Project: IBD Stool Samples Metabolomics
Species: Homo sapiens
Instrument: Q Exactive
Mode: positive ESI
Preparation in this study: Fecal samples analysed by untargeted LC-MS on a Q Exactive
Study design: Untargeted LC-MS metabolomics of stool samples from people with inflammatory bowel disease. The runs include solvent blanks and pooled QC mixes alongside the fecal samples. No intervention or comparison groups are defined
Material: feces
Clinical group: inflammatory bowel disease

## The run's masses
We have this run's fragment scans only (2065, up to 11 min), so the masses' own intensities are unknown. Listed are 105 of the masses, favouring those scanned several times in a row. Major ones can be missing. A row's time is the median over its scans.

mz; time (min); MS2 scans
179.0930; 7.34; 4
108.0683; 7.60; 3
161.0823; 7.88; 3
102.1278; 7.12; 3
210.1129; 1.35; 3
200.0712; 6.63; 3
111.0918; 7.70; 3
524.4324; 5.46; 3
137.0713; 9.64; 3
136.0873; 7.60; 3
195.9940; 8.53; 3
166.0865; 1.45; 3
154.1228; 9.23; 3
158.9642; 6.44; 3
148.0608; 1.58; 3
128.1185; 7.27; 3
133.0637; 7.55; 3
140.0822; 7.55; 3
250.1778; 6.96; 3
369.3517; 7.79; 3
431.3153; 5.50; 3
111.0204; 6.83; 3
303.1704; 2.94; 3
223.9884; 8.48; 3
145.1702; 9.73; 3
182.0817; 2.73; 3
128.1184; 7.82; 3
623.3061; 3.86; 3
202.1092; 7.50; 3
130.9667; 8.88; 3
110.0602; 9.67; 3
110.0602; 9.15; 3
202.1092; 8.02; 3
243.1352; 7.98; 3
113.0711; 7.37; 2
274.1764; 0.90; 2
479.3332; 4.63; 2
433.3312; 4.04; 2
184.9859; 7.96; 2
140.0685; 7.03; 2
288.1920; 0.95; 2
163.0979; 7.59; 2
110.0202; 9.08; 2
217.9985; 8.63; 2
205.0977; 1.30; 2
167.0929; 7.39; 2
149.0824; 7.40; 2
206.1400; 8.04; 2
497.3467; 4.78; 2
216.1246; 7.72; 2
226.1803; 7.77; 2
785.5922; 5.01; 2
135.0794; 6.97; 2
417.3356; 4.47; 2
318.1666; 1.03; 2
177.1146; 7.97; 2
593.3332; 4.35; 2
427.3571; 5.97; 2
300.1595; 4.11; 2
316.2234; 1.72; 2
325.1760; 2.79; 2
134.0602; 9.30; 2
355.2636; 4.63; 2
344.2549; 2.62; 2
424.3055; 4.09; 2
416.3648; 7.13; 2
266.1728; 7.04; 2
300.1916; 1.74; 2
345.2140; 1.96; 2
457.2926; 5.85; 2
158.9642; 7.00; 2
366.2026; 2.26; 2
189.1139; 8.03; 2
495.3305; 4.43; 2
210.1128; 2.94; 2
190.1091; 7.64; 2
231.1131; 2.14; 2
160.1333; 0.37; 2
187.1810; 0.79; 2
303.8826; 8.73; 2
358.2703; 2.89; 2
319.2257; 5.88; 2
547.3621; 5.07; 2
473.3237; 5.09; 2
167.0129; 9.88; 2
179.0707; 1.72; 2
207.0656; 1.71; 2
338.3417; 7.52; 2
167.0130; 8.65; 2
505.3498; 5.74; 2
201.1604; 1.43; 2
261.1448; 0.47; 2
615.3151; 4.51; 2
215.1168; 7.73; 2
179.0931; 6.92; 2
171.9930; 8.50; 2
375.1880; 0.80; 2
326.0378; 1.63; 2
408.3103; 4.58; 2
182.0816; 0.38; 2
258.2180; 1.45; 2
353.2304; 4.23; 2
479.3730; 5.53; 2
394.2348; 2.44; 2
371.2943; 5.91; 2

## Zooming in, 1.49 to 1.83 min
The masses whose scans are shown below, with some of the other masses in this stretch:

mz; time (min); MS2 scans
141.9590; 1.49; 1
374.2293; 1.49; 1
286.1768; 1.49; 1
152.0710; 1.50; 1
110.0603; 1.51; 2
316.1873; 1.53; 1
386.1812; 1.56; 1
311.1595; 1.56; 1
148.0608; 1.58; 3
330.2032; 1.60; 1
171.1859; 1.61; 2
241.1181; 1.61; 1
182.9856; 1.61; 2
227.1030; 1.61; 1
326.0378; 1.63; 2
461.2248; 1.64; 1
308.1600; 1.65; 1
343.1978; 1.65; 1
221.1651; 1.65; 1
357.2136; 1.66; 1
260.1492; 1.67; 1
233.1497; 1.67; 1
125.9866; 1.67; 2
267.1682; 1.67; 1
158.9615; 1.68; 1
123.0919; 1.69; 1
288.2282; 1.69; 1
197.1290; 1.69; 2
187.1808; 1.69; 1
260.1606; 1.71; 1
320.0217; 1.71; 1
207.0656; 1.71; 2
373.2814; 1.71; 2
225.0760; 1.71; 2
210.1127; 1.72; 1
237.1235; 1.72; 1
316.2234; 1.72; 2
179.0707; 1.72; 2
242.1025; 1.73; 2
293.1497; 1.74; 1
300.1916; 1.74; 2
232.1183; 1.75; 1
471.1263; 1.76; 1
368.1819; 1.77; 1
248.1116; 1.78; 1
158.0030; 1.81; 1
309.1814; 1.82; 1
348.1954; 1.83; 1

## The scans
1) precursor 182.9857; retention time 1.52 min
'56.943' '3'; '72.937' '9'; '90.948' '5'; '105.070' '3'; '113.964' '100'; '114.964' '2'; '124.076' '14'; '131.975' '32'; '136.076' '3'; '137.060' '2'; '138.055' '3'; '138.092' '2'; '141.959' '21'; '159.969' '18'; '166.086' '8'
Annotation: Reads as inorganic or metal-containing ion. Confidence 0.80.

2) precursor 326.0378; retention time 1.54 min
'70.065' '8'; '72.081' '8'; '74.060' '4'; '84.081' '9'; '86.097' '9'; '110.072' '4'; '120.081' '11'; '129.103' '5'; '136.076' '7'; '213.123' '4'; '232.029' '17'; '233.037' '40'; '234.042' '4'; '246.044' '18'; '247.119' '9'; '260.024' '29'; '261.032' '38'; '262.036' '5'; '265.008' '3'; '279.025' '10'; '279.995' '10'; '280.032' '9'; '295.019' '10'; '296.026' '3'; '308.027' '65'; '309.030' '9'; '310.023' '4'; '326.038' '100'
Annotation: Likely Urothion, CSc1c(C(O)CO)sc2nc3nc(N)[nH]c(=O)c3nc12 (C11H11N5O3S2, [M+H]+). Confidence 0.77. Likely class: Pteridines and derivatives.
Candidates for C11H11N5O3S2 [M+H]+, with the chance of each:
77% Urothion, CSc1c(C(O)CO)sc2nc3nc(N)[nH]c(=O)c3nc12
23% not listed
Peak assignments:
326.038 = precursor
308.027 = C11H10N5O2S2+ (loss of H2O)
295.019 = C10H9N5O2S2+•
280.032 = C10H10N5OS2+ (loss of CH2O2)
279.995 = C9H6N5O2S2+ (loss of C2H6O)
279.025 = C10H9N5OS2+•
261.032 = C10H7N5O2S+•
260.024 = C10H6N5O2S+
246.044 = C10H8N5OS+ (loss of CH4O2S)
233.037 = C9H7N5OS+•
232.029 = C9H6N5OS+ (loss of C2H6O2S)
136.076 = C8H10NO+
120.081 = C8H10N+
110.072 = C5H8N3+
74.060 = C3H8NO+
70.065 = C4H8N+

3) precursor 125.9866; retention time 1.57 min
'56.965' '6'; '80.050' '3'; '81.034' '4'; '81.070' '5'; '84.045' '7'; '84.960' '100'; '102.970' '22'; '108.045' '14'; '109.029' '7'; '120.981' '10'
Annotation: Reads as calcium adduct ion (CaC3H4NO2+). Confidence 0.65.

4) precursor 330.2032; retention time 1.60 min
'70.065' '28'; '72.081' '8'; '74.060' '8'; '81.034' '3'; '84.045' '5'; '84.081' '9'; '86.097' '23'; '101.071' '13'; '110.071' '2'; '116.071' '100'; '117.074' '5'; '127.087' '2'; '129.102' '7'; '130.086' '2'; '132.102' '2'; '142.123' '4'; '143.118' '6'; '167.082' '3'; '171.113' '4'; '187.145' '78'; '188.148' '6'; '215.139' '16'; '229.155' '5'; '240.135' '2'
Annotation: C15H28N3O5+; most likely C15H27N3O5 as [M+H]+. No structure assigned. Confidence 0.98.
Candidates for C15H27N3O5 [M+H]+, with the chance of each:
17% Thr-Ile-Pro, CCC(C)C(NC(=O)C(N)C(C)O)C(=O)N1CCCC1C(=O)O
9% Thr-Leu-Pro, CC(C)CC(NC(=O)C(N)C(C)O)C(=O)N1CCCC1C(=O)O
74% not listed
Peak assignments:
229.155 = C11H21N2O3+
215.139 = C10H19N2O3+
187.145 = C9H19N2O2+
143.118 = C7H15N2O+
129.102 = C6H13N2O+
116.071 = C5H10NO2+
101.071 = C4H9N2O+
86.097 = C5H12N+
84.081 = C5H10N+
84.045 = C4H6NO+
74.060 = C3H8NO+
72.081 = C4H10N+
70.065 = C4H8N+

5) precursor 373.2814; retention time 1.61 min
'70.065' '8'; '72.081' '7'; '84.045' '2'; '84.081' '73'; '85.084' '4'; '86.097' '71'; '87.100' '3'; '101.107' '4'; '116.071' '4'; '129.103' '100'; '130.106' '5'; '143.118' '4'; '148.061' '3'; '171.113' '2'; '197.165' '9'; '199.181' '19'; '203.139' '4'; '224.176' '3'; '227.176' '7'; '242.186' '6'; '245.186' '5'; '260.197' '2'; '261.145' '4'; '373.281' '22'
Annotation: Tentatively Lys-Ile-Leu, CCC(C)C(NC(=O)C(N)CCCCN)C(=O)NC(CC(C)C)C(=O)O or a related isomer (C18H36N4O4, [M+H]+). Confidence 0.52. Likely class: Polypeptides.
Peak assignments:
373.281 = precursor
245.186 = C12H25N2O3+
242.186 = C12H24N3O2+
227.176 = C12H23N2O2+
199.181 = C11H23N2O+
197.165 = C11H21N2O+
129.103 = C6H13N2O+
116.071 = C5H10NO2+
101.107 = C5H13N2+
86.097 = C5H12N+
84.081 = C5H10N+
72.081 = C4H10N+
70.065 = C4H8N+

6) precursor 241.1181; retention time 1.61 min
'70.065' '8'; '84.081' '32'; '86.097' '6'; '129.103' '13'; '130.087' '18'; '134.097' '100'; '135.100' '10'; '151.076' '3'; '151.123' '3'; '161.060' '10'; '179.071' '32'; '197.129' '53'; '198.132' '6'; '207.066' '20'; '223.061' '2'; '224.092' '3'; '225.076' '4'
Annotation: Best ion formula, uncertain: C11H17N2O4+. Confidence 0.89.
Peak assignments:
197.129 = C10H17N2O2+ (loss of CO2)
179.071 = C10H11O3+ (loss of CH6N2O)
161.060 = C10H9O2+
134.097 = C9H12N+
130.087 = C6H12NO2+
129.103 = C6H13N2O+
86.097 = C5H12N+
84.081 = C5H10N+
70.065 = C4H8N+

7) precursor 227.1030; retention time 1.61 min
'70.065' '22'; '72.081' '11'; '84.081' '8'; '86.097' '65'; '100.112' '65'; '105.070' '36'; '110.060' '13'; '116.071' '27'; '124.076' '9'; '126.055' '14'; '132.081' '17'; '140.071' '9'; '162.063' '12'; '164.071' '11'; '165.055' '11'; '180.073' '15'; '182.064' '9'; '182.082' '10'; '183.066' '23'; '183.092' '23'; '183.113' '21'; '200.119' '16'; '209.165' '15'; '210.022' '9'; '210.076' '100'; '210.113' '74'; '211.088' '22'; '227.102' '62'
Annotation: C10H15N2O4+; most likely C10H14N2O4 as [M+H]+. No structure assigned. Confidence 0.72.
Candidates for C10H14N2O4 [M+H]+, with the chance of each:
7% Porphobilinogen, NCc1[nH]cc(CCC(=O)O)c1CC(=O)O
4% 5-amino-2-(furan-2-ylmethylamino)-5-oxopentanoic acid, NC(=O)CCC(NCc1ccco1)C(=O)O
89% not listed
Peak assignments:
227.102 = precursor
210.076 = C10H12NO4+ (loss of NH3)
183.113 = C9H15N2O2+ (loss of CO2)
183.066 = C9H11O4+ (loss of CH4N2)
182.082 = C9H12NO3+ (loss of CH3NO)
165.055 = C9H9O3+ (loss of CH6N2O)
164.071 = C9H10NO2+ (loss of CH5NO2)
140.071 = C7H10NO2+ (loss of C3H5NO2)
132.081 = C9H10N+ (loss of CH5NO4)
126.055 = C6H8NO2+
124.076 = C7H10NO+
116.071 = C5H10NO2+
110.060 = C6H8NO+
105.070 = C8H9+
86.097 = C5H12N+
84.081 = C5H10N+
72.081 = C4H10N+
70.065 = C4H8N+

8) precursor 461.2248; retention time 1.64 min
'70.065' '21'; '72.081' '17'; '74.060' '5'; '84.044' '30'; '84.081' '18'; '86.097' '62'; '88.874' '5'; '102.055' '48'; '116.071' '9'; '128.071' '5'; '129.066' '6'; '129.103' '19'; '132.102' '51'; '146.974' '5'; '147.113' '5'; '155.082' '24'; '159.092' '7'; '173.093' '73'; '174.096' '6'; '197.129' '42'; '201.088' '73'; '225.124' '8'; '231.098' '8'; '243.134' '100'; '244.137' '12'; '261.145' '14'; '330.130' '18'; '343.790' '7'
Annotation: C19H33N4O9+; most likely C19H32N4O9 as [M+H]+. No structure assigned. Confidence 0.99. Likely class: Polypeptides.
Peak assignments:
330.130 = C13H20N3O7+
261.145 = C11H21N2O5+
243.134 = C11H19N2O4+
231.098 = C9H15N2O5+
225.124 = C11H17N2O3+
201.088 = C8H13N2O4+
197.129 = C10H17N2O2+
173.093 = C7H13N2O3+
159.092 = C10H11N2+
155.082 = C7H11N2O2+
147.113 = C6H15N2O2+
132.102 = C6H14NO2+
129.103 = C6H13N2O+
129.066 = C5H9N2O2+
128.071 = C6H10NO2+
116.071 = C5H10NO2+
102.055 = C4H8NO2+
86.097 = C5H12N+
84.081 = C5H10N+
84.044 = C4H6NO+
74.060 = C3H8NO+
72.081 = C4H10N+
70.065 = C4H8N+

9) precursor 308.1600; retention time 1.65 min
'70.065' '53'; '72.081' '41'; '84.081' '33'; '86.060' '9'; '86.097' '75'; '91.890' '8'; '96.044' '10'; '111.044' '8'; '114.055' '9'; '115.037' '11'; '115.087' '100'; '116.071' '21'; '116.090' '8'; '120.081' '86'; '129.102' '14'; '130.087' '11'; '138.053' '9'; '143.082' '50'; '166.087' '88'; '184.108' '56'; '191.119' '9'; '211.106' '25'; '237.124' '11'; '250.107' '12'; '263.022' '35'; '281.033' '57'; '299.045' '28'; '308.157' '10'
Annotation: C15H22N3O4+; most likely C15H21N3O4 as [M+H]+. No structure assigned. Confidence 0.94.
Peak assignments:
250.107 = C13H16NO4+ (loss of C2H6N2)
237.124 = C12H17N2O3+ (loss of C3H5NO)
191.119 = C11H15N2O+
184.108 = C8H14N3O2+
166.087 = C9H12NO2+
143.082 = C6H11N2O2+
130.087 = C6H12NO2+
129.102 = C6H13N2O+
120.081 = C8H10N+
116.071 = C5H10NO2+
115.087 = C5H11N2O+
114.055 = C5H8NO2+
111.044 = C6H7O2+
96.044 = C5H6NO+
86.097 = C5H12N+
86.060 = C4H8NO+
84.081 = C5H10N+
72.081 = C4H10N+
70.065 = C4H8N+

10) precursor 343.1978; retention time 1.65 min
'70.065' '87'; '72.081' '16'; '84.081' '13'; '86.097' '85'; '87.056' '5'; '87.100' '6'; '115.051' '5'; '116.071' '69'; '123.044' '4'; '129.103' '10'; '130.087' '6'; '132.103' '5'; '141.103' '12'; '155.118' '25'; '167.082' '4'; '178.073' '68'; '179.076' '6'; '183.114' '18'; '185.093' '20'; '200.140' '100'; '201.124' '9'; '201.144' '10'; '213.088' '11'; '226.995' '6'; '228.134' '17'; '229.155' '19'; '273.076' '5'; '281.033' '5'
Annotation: C15H27N4O5+; most likely C15H26N4O5 as [M+H]+. No structure assigned. Confidence 0.96.
Candidates for C15H26N4O5 [M+H]+, with the chance of each:
11% Asn-Ile-Pro, CCC(C)C(NC(=O)C(N)CC(N)=O)C(=O)N1CCCC1C(=O)O
6% Asn-Leu-Pro, CC(C)CC(NC(=O)C(N)CC(N)=O)C(=O)N1CCCC1C(=O)O
83% not listed
Peak assignments:
229.155 = C11H21N2O3+
228.134 = C10H18N3O3+
213.088 = C9H13N2O4+
201.124 = C9H17N2O3+
200.140 = C9H18N3O2+
185.093 = C8H13N2O3+
183.114 = C9H15N2O2+
167.082 = C8H11N2O2+
155.118 = C8H15N2O+
141.103 = C7H13N2O+
132.103 = C6H14NO2+
130.087 = C6H12NO2+
129.103 = C6H13N2O+
123.044 = C7H7O2+
116.071 = C5H10NO2+
115.051 = C4H7N2O2+
87.056 = C3H7N2O+
86.097 = C5H12N+
84.081 = C5H10N+
72.081 = C4H10N+
70.065 = C4H8N+

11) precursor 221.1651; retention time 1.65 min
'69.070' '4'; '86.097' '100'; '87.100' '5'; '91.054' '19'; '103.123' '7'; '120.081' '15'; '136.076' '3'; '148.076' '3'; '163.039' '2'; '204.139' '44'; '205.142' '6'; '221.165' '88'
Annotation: C13H21N2O+; most likely C13H20N2O as [M+H]+. No structure assigned. Confidence 0.99. Likely class: Benzene and substituted derivatives.
Candidates for C13H20N2O [M+H]+, with the chance of each:
23% N-(5-aminopentyl)-2-phenylacetamide, NCCCCCNC(=O)Cc1ccccc1 (in silico)
77% not listed
Peak assignments:
221.165 = precursor
204.139 = C13H18NO+ (loss of NH3)
120.081 = C8H10N+
103.123 = C5H15N2+
91.054 = C7H7+
86.097 = C5H12N+

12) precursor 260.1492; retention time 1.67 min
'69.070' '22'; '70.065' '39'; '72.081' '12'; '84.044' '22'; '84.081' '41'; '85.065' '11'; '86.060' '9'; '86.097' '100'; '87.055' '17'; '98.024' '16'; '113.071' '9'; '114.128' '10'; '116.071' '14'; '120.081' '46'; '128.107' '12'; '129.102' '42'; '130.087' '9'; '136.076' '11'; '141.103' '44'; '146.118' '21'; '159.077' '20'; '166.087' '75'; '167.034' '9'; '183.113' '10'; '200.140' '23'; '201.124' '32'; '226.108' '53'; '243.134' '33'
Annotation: Best ion formula, uncertain: C12H22NO5+. Confidence 0.60. Likely class: Carboxylic acids and derivatives.
Peak assignments:
226.108 = C11H16NO4+
166.087 = C9H12NO2+
146.118 = C7H16NO2+
136.076 = C8H10NO+
130.087 = C6H12NO2+
128.107 = C7H14NO+
120.081 = C8H10N+
116.071 = C5H10NO2+
114.128 = C7H16N+
98.024 = C4H4NO2+
86.097 = C5H12N+
86.060 = C4H8NO+
85.065 = C5H9O+
84.081 = C5H10N+
84.044 = C4H6NO+
72.081 = C4H10N+
70.065 = C4H8N+
69.070 = C5H9+

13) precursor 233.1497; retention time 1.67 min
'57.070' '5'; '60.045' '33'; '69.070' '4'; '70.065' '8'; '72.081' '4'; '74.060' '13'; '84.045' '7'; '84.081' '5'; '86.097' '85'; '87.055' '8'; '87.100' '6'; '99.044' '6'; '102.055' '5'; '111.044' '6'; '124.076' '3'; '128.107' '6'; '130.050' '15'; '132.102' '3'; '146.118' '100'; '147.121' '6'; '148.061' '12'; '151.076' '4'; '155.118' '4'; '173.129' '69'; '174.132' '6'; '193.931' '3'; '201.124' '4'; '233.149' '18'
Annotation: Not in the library, but it fragments like Ser-Ile (CCC(C)C(NC(=O)C(N)CO)C(=O)O) offset by +14.0157 = +CH2. That gives C10H20N2O4 ([M+H]+). Probably one more CH2 (methylated form or homolog); the site is not known. The scaffold is a hypothesis.
Peak assignments:
233.149 = precursor
201.124 = C9H17N2O3+ (loss of CH4O)
173.129 = C8H17N2O2+ (loss of C2H4O2)
155.118 = C8H15N2O+ (loss of C2H6O3)
146.118 = C7H16NO2+ (loss of C3H5NO2)
132.102 = C6H14NO2+
130.050 = C5H8NO3+
128.107 = C7H14NO+
102.055 = C4H8NO2+
87.055 = C3H7N2O+
86.097 = C5H12N+
84.081 = C5H10N+
84.045 = C4H6NO+
74.060 = C3H8NO+
72.081 = C4H10N+
70.065 = C4H8N+
69.070 = C5H9+
60.045 = C2H6NO+

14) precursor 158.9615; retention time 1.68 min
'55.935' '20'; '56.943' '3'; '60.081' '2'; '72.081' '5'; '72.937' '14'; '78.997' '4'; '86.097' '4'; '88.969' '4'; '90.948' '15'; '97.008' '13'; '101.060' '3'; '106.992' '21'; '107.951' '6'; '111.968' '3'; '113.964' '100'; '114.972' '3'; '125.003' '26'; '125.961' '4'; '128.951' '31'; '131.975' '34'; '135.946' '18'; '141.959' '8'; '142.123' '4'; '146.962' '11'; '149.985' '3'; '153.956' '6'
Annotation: Reads as salt cluster ion. Confidence 0.80.

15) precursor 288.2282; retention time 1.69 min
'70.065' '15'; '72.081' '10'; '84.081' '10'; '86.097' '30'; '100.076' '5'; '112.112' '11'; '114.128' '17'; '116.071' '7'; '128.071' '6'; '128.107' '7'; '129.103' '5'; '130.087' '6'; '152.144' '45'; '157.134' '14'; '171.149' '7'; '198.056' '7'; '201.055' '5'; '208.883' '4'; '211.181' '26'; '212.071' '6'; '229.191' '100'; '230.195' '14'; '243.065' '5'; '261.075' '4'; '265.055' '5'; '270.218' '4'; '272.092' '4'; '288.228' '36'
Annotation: Best ion formula, uncertain: C14H30N3O3+. Confidence 0.53. Likely class: Carboxylic acids and derivatives.
Peak assignments:
288.228 = precursor
270.218 = C14H28N3O2+ (loss of H2O)
229.191 = C12H25N2O2+ (loss of C2H5NO)
211.181 = C12H23N2O+ (loss of C2H7NO2)
171.149 = C9H19N2O+
157.134 = C8H17N2O+
152.144 = C10H18N+
130.087 = C6H12NO2+
129.103 = C6H13N2O+
128.107 = C7H14NO+
128.071 = C6H10NO2+
116.071 = C5H10NO2+
114.128 = C7H16N+
112.112 = C7H14N+
100.076 = C5H10NO+
86.097 = C5H12N+
84.081 = C5H10N+
72.081 = C4H10N+
70.065 = C4H8N+

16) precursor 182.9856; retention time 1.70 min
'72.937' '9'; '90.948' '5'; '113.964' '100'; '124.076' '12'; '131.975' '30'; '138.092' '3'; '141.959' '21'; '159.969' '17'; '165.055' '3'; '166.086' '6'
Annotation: Reads as inorganic or metal-containing ion. Confidence 0.80.

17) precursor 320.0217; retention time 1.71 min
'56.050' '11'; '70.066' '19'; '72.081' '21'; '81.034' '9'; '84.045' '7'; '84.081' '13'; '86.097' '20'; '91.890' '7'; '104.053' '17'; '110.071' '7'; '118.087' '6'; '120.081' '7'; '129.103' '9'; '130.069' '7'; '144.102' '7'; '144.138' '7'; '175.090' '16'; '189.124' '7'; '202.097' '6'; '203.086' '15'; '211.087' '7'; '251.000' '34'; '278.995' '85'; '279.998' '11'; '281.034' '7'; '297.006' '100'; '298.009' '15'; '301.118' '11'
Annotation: Fragments with one fitting formula: 118.087 C5H12NO2+, 110.071 C5H8N3+, 86.097 C5H12N+, 84.081 C5H10N+, 84.045 C4H6NO+, 81.034 C5H5O+, 72.081 C4H10N+, 70.066 C4H8N+, 56.050 C3H6N+.

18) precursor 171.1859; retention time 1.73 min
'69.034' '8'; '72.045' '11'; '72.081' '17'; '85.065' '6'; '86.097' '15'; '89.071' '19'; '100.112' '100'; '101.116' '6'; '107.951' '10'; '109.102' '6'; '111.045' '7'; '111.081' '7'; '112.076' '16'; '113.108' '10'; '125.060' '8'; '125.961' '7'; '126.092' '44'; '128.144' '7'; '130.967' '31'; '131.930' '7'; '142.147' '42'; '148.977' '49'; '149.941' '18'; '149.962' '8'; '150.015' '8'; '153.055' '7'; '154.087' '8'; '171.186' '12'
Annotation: C10H23N2+; most likely C10H22N2 as [M+H]+. No structure assigned.

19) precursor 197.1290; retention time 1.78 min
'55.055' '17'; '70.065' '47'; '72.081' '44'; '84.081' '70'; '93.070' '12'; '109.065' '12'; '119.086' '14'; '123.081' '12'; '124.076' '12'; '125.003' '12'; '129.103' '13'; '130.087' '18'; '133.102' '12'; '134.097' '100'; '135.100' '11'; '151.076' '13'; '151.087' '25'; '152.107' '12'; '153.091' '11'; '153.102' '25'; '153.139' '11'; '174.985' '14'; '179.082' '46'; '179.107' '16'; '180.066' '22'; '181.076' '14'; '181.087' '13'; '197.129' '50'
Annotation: C10H17N2O2+; most likely C10H16N2O2 as [M+H]+. No structure assigned. A better scan would help confirm this. Confidence 0.87.
Candidates for C10H16N2O2 [M+H]+, with the chance of each:
35% alpha-Amino-1H-pyrrole-1-hexanoic acid, NC(CCCCn1cccc1)C(=O)O
3% Amyclenomycin, NC1C=CC(CCC(N)C(=O)O)C=C1
62% not listed
Peak assignments:
197.129 = precursor
153.139 = C9H17N2+ (loss of CO2)
153.102 = C8H13N2O+ (loss of C2H4O)
153.091 = C9H13O2+ (loss of CH4N2)
152.107 = C9H14NO+ (loss of CH3NO)
151.087 = C8H11N2O+ (loss of C2H6O)
151.076 = C9H11O2+ (loss of CH6N2)
134.097 = C9H12N+ (loss of CH5NO2)
130.087 = C6H12NO2+ (loss of C4H5N)
129.103 = C6H13N2O+ (loss of C4H4O)
124.076 = C7H10NO+ (loss of C3H7NO)
123.081 = C8H11O+ (loss of C2H6N2O)
119.086 = C9H11+ (loss of CH6N2O2)
109.065 = C7H9O+ (loss of C3H8N2O)
93.070 = C7H9+
84.081 = C5H10N+
72.081 = C4H10N+
70.065 = C4H8N+
55.055 = C4H7+

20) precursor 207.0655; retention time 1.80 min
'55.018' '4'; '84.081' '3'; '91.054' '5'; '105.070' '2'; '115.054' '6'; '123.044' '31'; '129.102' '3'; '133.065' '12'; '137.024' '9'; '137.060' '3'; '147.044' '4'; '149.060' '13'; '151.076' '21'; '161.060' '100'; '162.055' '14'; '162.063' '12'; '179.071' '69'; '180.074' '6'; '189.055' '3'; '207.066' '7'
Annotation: Composition C11H11O4+; not identified further. Confidence 1.00.
Peak assignments:
207.066 = precursor
179.071 = C10H11O3+ (loss of CO)
161.060 = C10H9O2+ (loss of CH2O2)
151.076 = C9H11O2+ (loss of C2O2)
149.060 = C9H9O2+ (loss of C2H2O2)
137.024 = C7H5O3+ (loss of C4H6O)
133.065 = C9H9O+ (loss of C2H2O3)
123.044 = C7H7O2+ (loss of C4H4O2)
115.054 = C9H7+ (loss of C2H4O4)
91.054 = C7H7+

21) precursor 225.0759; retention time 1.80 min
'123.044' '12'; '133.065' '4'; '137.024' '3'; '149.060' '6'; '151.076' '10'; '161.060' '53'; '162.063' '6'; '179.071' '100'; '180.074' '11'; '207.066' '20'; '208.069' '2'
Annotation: C11H13O5+; most likely C11H12O5 as [M+H]+. No structure assigned. Confidence 0.98.
Peak assignments:
207.066 = C11H11O4+ (loss of H2O)
179.071 = C10H11O3+ (loss of CH2O2)
161.060 = C10H9O2+ (loss of CH2O2 + H2O)
151.076 = C9H11O2+ (loss of C2H2O3)
149.060 = C9H9O2+ (loss of C2H4O3)
133.065 = C9H9O+ (loss of C2H4O4)
123.044 = C7H7O2+

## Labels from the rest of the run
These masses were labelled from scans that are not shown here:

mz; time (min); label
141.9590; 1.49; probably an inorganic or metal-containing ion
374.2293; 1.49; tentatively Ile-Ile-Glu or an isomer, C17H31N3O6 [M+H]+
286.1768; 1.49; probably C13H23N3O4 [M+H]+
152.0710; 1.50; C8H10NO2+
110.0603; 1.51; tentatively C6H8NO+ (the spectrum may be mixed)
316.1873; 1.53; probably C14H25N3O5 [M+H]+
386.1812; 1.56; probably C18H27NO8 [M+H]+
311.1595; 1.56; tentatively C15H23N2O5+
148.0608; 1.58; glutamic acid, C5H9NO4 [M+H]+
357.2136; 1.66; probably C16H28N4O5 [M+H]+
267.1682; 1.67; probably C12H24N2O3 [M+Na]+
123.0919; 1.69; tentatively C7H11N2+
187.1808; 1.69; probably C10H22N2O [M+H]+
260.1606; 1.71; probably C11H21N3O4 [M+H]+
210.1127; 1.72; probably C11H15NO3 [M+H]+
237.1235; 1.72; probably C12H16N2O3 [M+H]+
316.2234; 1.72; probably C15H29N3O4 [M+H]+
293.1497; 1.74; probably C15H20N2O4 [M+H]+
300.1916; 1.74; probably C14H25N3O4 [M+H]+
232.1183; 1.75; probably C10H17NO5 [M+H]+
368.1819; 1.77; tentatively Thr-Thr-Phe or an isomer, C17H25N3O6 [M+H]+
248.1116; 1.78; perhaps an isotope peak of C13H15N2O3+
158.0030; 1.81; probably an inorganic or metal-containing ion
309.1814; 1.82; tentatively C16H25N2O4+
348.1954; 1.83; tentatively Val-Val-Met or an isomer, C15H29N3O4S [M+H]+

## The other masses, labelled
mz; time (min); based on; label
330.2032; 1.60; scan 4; probably C15H27N3O5 [M+H]+
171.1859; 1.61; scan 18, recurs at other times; probably C10H22N2 [M+H]+ (perhaps background, or a peak's tail)
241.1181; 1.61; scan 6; tentatively C11H17N2O4+
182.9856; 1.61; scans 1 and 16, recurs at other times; probably an inorganic or metal-containing ion (perhaps background, or a peak's tail)
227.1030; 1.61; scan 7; probably C10H14N2O4 [M+H]+
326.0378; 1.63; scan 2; likely Urothion, C11H11N5O3S2 [M+H]+
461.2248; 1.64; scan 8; probably C19H32N4O9 [M+H]+
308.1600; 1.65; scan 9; probably C15H21N3O4 [M+H]+
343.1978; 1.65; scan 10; probably C15H26N4O5 [M+H]+
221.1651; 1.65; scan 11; probably C13H20N2O [M+H]+
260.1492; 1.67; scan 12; tentatively C12H22NO5+
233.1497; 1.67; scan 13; probably C10H20N2O4 [M+H]+
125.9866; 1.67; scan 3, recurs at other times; probably a calcium adduct ion (perhaps background, or a peak's tail)
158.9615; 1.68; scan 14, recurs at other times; probably a salt cluster ion (perhaps background, or a peak's tail)
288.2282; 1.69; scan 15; tentatively C14H30N3O3+
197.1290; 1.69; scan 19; probably C10H16N2O2 [M+H]+
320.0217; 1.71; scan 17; not assigned
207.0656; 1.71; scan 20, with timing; probably [M+H-H2O]+ of the molecule that gives 225.0760 (C11H12O5)
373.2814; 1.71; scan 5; tentatively Lys-Ile-Leu or an isomer, C18H36N4O4 [M+H]+
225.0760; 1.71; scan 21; probably C11H12O5 [M+H]+
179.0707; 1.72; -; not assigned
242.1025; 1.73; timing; probably [M+NH4]+ of the molecule that gives 225.0760 (C11H12O5)
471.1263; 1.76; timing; probably [2M+Na]+ of the molecule that gives 225.0760 (C11H12O5)

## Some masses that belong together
- At 1.71 min, 4 masses probably come from one molecule, C11H12O5: 225.0760 [M+H]+, 242.1025 [M+NH4]+, 207.0656 [M+H-H2O]+ and 471.1263 [2M+Na]+.